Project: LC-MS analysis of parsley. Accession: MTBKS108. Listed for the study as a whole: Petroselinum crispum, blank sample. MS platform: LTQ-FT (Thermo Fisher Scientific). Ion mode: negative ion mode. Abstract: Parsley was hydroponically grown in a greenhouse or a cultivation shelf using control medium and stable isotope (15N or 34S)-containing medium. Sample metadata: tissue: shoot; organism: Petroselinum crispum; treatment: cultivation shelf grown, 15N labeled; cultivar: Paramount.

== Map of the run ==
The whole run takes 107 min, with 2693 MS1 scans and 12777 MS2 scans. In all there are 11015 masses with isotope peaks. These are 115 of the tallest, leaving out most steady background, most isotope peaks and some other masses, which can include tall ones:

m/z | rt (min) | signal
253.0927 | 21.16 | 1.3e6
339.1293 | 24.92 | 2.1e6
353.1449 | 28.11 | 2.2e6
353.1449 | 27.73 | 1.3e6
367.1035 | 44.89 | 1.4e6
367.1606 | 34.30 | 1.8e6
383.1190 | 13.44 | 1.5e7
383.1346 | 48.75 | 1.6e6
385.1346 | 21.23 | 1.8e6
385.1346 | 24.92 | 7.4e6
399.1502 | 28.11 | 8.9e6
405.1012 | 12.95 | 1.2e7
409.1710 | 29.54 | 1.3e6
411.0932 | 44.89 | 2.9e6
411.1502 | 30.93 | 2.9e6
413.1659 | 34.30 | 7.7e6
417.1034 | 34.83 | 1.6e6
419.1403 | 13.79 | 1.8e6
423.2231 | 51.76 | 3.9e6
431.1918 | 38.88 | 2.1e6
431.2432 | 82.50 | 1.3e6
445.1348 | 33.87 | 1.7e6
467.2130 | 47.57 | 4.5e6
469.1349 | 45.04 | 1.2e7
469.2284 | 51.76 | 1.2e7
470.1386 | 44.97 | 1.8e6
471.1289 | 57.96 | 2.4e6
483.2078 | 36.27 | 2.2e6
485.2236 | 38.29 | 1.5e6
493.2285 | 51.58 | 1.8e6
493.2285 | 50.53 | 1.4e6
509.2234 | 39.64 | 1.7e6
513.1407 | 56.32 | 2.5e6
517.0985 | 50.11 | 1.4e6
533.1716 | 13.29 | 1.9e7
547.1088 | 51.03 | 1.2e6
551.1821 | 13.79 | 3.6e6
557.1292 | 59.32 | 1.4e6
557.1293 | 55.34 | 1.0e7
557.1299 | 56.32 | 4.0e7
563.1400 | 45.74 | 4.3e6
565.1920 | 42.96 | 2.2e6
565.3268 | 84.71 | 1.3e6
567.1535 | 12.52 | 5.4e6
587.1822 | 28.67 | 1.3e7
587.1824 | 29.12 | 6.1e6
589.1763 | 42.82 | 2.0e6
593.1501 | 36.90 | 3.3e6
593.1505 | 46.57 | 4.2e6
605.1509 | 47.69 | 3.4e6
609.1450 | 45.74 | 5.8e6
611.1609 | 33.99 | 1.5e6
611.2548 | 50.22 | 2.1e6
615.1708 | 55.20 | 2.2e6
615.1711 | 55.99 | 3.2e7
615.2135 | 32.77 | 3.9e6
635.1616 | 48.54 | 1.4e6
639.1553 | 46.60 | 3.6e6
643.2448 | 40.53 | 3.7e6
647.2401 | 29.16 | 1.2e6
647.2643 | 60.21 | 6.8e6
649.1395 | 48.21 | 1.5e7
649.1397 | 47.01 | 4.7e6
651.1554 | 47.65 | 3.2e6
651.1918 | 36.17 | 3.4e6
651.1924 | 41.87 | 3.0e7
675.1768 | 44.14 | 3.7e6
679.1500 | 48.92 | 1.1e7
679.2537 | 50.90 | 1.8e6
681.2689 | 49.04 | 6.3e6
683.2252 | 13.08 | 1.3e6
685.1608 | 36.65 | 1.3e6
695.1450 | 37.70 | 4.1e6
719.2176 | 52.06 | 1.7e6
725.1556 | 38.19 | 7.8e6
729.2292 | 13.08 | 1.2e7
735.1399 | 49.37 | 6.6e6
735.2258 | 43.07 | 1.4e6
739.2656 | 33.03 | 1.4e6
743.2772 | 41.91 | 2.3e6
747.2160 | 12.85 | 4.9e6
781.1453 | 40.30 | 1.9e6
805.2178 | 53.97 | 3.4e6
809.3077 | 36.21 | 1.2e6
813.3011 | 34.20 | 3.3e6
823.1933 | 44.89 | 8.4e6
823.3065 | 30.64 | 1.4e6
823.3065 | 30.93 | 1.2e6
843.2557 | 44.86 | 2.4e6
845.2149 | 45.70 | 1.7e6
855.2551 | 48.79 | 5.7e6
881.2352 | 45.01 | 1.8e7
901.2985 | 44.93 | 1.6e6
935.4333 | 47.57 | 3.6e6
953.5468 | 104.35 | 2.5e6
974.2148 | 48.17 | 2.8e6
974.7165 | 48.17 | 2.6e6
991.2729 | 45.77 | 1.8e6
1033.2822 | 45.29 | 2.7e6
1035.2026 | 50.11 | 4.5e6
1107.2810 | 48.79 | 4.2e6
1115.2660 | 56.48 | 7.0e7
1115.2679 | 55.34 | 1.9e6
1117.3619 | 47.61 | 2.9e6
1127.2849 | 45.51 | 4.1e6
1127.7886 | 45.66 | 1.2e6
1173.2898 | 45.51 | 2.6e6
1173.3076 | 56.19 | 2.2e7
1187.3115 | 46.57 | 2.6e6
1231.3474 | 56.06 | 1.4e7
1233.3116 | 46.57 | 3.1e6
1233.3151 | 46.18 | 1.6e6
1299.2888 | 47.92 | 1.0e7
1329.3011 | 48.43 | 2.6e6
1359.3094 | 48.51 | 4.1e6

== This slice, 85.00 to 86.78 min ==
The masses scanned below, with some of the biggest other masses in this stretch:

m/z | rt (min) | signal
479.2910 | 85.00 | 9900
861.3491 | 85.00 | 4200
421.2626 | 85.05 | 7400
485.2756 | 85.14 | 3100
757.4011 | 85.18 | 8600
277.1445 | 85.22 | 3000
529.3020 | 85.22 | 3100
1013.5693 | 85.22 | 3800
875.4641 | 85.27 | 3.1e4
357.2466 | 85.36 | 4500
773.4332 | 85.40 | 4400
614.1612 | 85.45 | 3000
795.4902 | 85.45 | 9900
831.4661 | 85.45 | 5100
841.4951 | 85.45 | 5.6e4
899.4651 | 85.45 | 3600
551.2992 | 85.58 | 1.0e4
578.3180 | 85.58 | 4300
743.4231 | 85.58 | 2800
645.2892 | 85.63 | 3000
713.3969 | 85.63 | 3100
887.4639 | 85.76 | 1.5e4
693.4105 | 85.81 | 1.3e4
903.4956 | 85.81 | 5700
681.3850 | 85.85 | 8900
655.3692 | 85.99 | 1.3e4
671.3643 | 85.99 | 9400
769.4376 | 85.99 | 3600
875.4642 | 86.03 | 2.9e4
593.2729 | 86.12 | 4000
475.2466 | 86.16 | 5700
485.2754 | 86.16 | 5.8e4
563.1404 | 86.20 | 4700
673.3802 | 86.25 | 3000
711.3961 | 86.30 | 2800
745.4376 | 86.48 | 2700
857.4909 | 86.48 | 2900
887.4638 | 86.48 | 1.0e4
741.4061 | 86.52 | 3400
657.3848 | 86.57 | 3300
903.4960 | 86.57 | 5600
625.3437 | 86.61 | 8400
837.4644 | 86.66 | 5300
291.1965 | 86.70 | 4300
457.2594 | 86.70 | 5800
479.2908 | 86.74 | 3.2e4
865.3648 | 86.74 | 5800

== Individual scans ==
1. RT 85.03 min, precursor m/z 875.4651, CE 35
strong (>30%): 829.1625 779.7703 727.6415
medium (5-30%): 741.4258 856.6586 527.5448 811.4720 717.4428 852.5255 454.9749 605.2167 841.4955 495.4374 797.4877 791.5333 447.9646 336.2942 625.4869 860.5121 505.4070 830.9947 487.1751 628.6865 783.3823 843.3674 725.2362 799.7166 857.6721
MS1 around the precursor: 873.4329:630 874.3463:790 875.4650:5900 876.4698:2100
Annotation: Tentative composition C43H71O18-. Much of the strong signal is not assigned to this ion.

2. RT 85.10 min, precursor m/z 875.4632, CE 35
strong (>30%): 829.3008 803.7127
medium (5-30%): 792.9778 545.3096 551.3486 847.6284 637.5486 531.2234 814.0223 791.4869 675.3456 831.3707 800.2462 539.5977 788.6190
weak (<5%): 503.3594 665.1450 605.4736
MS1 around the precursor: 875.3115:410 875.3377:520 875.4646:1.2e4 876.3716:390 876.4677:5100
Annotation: Ion formula C43H71O18-; adduct and structure open. A better scan would help confirm this. Much of the strong signal is not assigned to this ion.

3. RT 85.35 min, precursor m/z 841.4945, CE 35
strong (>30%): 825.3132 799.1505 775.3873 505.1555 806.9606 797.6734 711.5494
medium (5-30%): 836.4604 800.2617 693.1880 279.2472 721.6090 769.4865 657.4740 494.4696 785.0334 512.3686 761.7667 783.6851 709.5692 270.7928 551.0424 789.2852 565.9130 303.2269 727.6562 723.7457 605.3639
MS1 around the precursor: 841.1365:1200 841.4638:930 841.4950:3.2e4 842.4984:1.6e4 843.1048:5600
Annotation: Tentative composition C44H73O15-. Much of the strong signal is not assigned to this ion.

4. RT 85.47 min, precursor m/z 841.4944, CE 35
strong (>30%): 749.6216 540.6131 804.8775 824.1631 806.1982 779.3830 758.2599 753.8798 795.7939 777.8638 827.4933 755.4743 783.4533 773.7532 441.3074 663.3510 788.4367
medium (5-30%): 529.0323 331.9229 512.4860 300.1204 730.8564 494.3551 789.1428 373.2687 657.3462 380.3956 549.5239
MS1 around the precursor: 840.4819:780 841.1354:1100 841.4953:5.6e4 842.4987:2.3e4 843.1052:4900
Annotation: Tentative composition C44H73O15-. Much of the strong signal is not assigned to this ion.

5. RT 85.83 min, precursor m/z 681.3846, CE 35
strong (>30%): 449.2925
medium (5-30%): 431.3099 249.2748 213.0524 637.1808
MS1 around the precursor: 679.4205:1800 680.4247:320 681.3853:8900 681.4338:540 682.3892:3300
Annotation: Tentative composition C36H57O12-. (p = 0.57).
Fragment ions:
449.2925 C26H41O6-

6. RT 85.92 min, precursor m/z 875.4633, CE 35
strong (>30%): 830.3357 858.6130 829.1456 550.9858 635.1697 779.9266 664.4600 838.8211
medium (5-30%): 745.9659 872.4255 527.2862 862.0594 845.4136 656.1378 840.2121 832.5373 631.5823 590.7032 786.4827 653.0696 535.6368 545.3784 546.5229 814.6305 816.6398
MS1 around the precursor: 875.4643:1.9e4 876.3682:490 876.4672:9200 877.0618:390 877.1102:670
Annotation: Tentative composition C43H71O18-. Much of the strong signal is not assigned to this ion.

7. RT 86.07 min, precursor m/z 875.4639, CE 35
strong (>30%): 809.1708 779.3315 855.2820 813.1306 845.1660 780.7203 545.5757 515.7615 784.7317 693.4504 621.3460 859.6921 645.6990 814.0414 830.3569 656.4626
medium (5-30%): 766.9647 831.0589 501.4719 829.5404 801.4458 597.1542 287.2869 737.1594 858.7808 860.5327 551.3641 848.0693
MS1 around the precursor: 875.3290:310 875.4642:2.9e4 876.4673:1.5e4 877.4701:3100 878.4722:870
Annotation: Tentative composition C43H71O18-. Much of the strong signal is not assigned to this ion.

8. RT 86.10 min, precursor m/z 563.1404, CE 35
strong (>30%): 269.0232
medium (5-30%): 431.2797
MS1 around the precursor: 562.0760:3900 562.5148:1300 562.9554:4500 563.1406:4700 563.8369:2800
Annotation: Tentative composition C26H27O14-. A better scan would help confirm this. The spectrum may be mixed.

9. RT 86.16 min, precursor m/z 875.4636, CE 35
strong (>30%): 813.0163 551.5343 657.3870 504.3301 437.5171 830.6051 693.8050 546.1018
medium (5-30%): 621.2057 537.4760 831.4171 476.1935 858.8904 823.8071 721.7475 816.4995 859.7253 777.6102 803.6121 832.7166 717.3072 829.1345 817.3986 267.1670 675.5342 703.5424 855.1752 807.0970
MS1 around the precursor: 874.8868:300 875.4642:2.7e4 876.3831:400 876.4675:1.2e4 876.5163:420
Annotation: Tentative composition C43H71O18-. Much of the strong signal is not assigned to this ion.

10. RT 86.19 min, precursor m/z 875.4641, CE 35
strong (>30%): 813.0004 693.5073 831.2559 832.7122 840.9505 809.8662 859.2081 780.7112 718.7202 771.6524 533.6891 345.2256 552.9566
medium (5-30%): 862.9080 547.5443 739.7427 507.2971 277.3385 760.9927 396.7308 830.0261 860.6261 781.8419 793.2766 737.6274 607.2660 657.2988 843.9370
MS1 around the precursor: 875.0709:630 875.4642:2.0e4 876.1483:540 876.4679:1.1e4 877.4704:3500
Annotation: Tentative composition C43H71O18-. A better scan would help confirm this. Much of the strong signal is not assigned to this ion.

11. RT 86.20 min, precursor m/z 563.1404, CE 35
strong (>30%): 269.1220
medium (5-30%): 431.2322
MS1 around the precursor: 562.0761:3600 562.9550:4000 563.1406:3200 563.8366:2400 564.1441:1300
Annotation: Tentative composition C26H27O14-. A better scan would help confirm this. The spectrum may be mixed.

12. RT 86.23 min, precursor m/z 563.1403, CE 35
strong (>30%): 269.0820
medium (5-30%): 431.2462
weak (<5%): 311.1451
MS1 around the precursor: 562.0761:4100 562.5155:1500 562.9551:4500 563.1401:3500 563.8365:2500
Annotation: Tentative composition C26H27O14-. A better scan would help confirm this. (p = 0.90) The spectrum may be mixed.
Fragment ions:
269.0820 C16H13O4-
311.1451 C23H19O-
Possible structures for C26H28O14 [M-H]- (probability):
16% Schaftoside, O=c1cc(-c2ccc(O)cc2)oc2c(C3OCC(O)C(O)C3O)c(O)c(C3OC(CO)C(O)C(O)C3O)c(O)c12
5% Apiin, O=c1cc(-c2ccc(O)cc2)oc2cc(OC3OC(CO)C(O)C(O)C3OC3OCC(O)(CO)C3O)cc(O)c12
3% Isoschaftoside, O=c1cc(-c2ccc(O)cc2)oc2c(C3OC(CO)C(O)C(O)C3O)c(O)c(C3OCC(O)C(O)C3O)c(O)c12
76% not listed

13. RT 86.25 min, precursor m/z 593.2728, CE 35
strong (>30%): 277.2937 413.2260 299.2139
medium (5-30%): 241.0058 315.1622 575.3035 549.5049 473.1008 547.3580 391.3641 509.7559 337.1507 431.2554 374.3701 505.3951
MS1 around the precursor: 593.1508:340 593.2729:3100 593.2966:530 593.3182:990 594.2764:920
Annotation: Tentative composition C27H46O12P-. Much of the strong signal is not assigned to this ion.

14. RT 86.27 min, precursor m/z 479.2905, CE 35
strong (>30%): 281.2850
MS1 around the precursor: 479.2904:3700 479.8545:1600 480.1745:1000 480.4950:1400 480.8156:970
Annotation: Ranked ion formulas (unconfirmed): C29H39N2O4-, score 0.26.

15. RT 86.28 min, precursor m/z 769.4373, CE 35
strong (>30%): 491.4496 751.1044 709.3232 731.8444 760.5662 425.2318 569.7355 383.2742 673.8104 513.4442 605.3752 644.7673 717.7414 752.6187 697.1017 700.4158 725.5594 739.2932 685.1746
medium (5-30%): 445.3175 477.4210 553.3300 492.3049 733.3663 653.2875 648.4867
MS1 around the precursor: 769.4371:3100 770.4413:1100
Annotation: Tentative composition C40H65O14-. Much of the strong signal is not assigned to this ion.

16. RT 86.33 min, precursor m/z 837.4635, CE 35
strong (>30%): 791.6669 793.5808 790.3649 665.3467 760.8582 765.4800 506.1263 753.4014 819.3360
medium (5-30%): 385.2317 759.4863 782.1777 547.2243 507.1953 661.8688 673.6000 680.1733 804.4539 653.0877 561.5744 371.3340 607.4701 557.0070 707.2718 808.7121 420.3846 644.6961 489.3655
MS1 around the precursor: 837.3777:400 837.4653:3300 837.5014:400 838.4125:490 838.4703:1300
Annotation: Tentative composition C44H69O15-. Much of the strong signal is not assigned to this ion.

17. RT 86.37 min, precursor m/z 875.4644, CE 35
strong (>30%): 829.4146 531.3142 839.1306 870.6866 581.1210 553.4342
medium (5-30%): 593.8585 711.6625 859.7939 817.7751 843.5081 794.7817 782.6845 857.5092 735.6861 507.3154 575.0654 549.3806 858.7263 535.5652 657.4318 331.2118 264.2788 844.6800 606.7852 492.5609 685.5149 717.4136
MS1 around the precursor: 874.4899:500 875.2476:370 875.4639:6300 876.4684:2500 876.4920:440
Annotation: Tentative composition C43H71O18-. A better scan would help confirm this. Much of the strong signal is not assigned to this ion.

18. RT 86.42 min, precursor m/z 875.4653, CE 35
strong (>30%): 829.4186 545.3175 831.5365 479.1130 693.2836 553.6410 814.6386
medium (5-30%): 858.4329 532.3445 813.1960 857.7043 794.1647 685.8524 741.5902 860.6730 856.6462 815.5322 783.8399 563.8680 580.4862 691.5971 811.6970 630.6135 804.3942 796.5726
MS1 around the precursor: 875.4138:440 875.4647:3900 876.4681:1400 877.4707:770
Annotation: Tentative composition C43H71O18-. A better scan would help confirm this. Much of the strong signal is not assigned to this ion.

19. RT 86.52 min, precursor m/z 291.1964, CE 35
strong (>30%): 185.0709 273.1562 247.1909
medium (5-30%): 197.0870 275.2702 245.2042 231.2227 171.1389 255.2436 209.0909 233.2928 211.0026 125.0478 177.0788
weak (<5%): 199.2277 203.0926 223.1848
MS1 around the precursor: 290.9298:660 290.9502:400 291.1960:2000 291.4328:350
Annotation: Ion formula C18H27O3-; adduct and structure open. A better scan would help confirm this. Much of the strong signal is not assigned to this ion.

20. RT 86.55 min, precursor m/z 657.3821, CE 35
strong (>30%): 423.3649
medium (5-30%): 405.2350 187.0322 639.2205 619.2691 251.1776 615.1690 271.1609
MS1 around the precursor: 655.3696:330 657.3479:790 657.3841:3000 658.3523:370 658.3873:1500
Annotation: No confident match or formula.

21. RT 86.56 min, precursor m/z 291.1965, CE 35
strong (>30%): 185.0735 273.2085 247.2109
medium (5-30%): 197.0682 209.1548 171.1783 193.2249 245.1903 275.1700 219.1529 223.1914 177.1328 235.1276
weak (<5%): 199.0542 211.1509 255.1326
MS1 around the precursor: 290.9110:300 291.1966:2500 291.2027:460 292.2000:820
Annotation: Tentative composition C18H27O3-. Much of the strong signal is not assigned to this ion.

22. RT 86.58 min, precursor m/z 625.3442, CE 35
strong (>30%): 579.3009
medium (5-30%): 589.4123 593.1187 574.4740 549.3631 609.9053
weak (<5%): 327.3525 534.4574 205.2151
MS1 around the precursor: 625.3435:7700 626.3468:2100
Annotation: Tentative composition C29H53O14-. (p = 0.54).
Fragment ions:
579.3009 C27H47O13- loss of C2H6O

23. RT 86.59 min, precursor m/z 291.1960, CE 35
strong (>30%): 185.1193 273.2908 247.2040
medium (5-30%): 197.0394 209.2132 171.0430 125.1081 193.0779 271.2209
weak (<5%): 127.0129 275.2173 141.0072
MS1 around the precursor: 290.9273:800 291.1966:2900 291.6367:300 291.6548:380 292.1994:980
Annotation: Tentative composition C18H27O3-.

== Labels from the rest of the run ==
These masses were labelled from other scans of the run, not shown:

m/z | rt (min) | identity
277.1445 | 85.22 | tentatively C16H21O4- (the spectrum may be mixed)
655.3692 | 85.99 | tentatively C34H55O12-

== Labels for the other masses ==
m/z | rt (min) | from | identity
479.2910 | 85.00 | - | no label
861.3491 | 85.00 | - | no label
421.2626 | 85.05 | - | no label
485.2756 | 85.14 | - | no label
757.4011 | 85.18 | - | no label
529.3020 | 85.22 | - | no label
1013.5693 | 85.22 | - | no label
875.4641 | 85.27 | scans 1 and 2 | tentatively C43H71O18- (the spectrum may be mixed)
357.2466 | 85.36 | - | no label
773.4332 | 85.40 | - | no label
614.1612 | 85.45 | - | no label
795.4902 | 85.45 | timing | probably [M-H]- of the molecule that gives 841.4951 (tentatively C43H72O13)
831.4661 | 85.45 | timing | probably [M+Cl]- of the molecule that gives 841.4951 (tentatively C43H72O13)
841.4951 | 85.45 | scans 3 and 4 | tentatively C44H73O15- (the spectrum may be mixed), which with 795.4902 and 831.4661 fits [M+HCOO]- of C43H72O13
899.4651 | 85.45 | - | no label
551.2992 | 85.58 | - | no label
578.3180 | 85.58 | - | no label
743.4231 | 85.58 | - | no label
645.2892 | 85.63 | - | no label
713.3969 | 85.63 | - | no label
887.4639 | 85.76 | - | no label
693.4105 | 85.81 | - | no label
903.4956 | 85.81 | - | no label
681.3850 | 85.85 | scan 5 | tentatively C36H57O12-
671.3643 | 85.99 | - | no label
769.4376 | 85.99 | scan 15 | tentatively C40H65O14- (the spectrum may be mixed)
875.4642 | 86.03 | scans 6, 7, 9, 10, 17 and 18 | tentatively C43H71O18- (the spectrum may be mixed)
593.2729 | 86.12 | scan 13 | tentatively C27H46O12P- (the spectrum may be mixed)
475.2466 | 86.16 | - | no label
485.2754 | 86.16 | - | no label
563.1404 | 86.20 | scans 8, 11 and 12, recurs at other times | tentatively C26H27O14- (the spectrum may be mixed) (perhaps background, or a peak's tail)
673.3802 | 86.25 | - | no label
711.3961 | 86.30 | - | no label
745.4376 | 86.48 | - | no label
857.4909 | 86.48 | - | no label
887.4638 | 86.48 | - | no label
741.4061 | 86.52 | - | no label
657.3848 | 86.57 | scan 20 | no label
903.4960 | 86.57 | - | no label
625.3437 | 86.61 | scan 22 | tentatively C29H53O14-
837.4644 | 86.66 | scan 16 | tentatively C44H69O15- (the spectrum may be mixed)
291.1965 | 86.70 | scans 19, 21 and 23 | probably C18H27O3- (the spectrum may be mixed)
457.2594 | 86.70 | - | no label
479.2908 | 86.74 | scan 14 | no label
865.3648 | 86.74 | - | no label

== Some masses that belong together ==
- At 85.45 min, 3 masses probably come from one molecule, C43H72O13: 841.4951 [M+HCOO]-, 795.4902 [M-H]- and 831.4661 [M+Cl]-.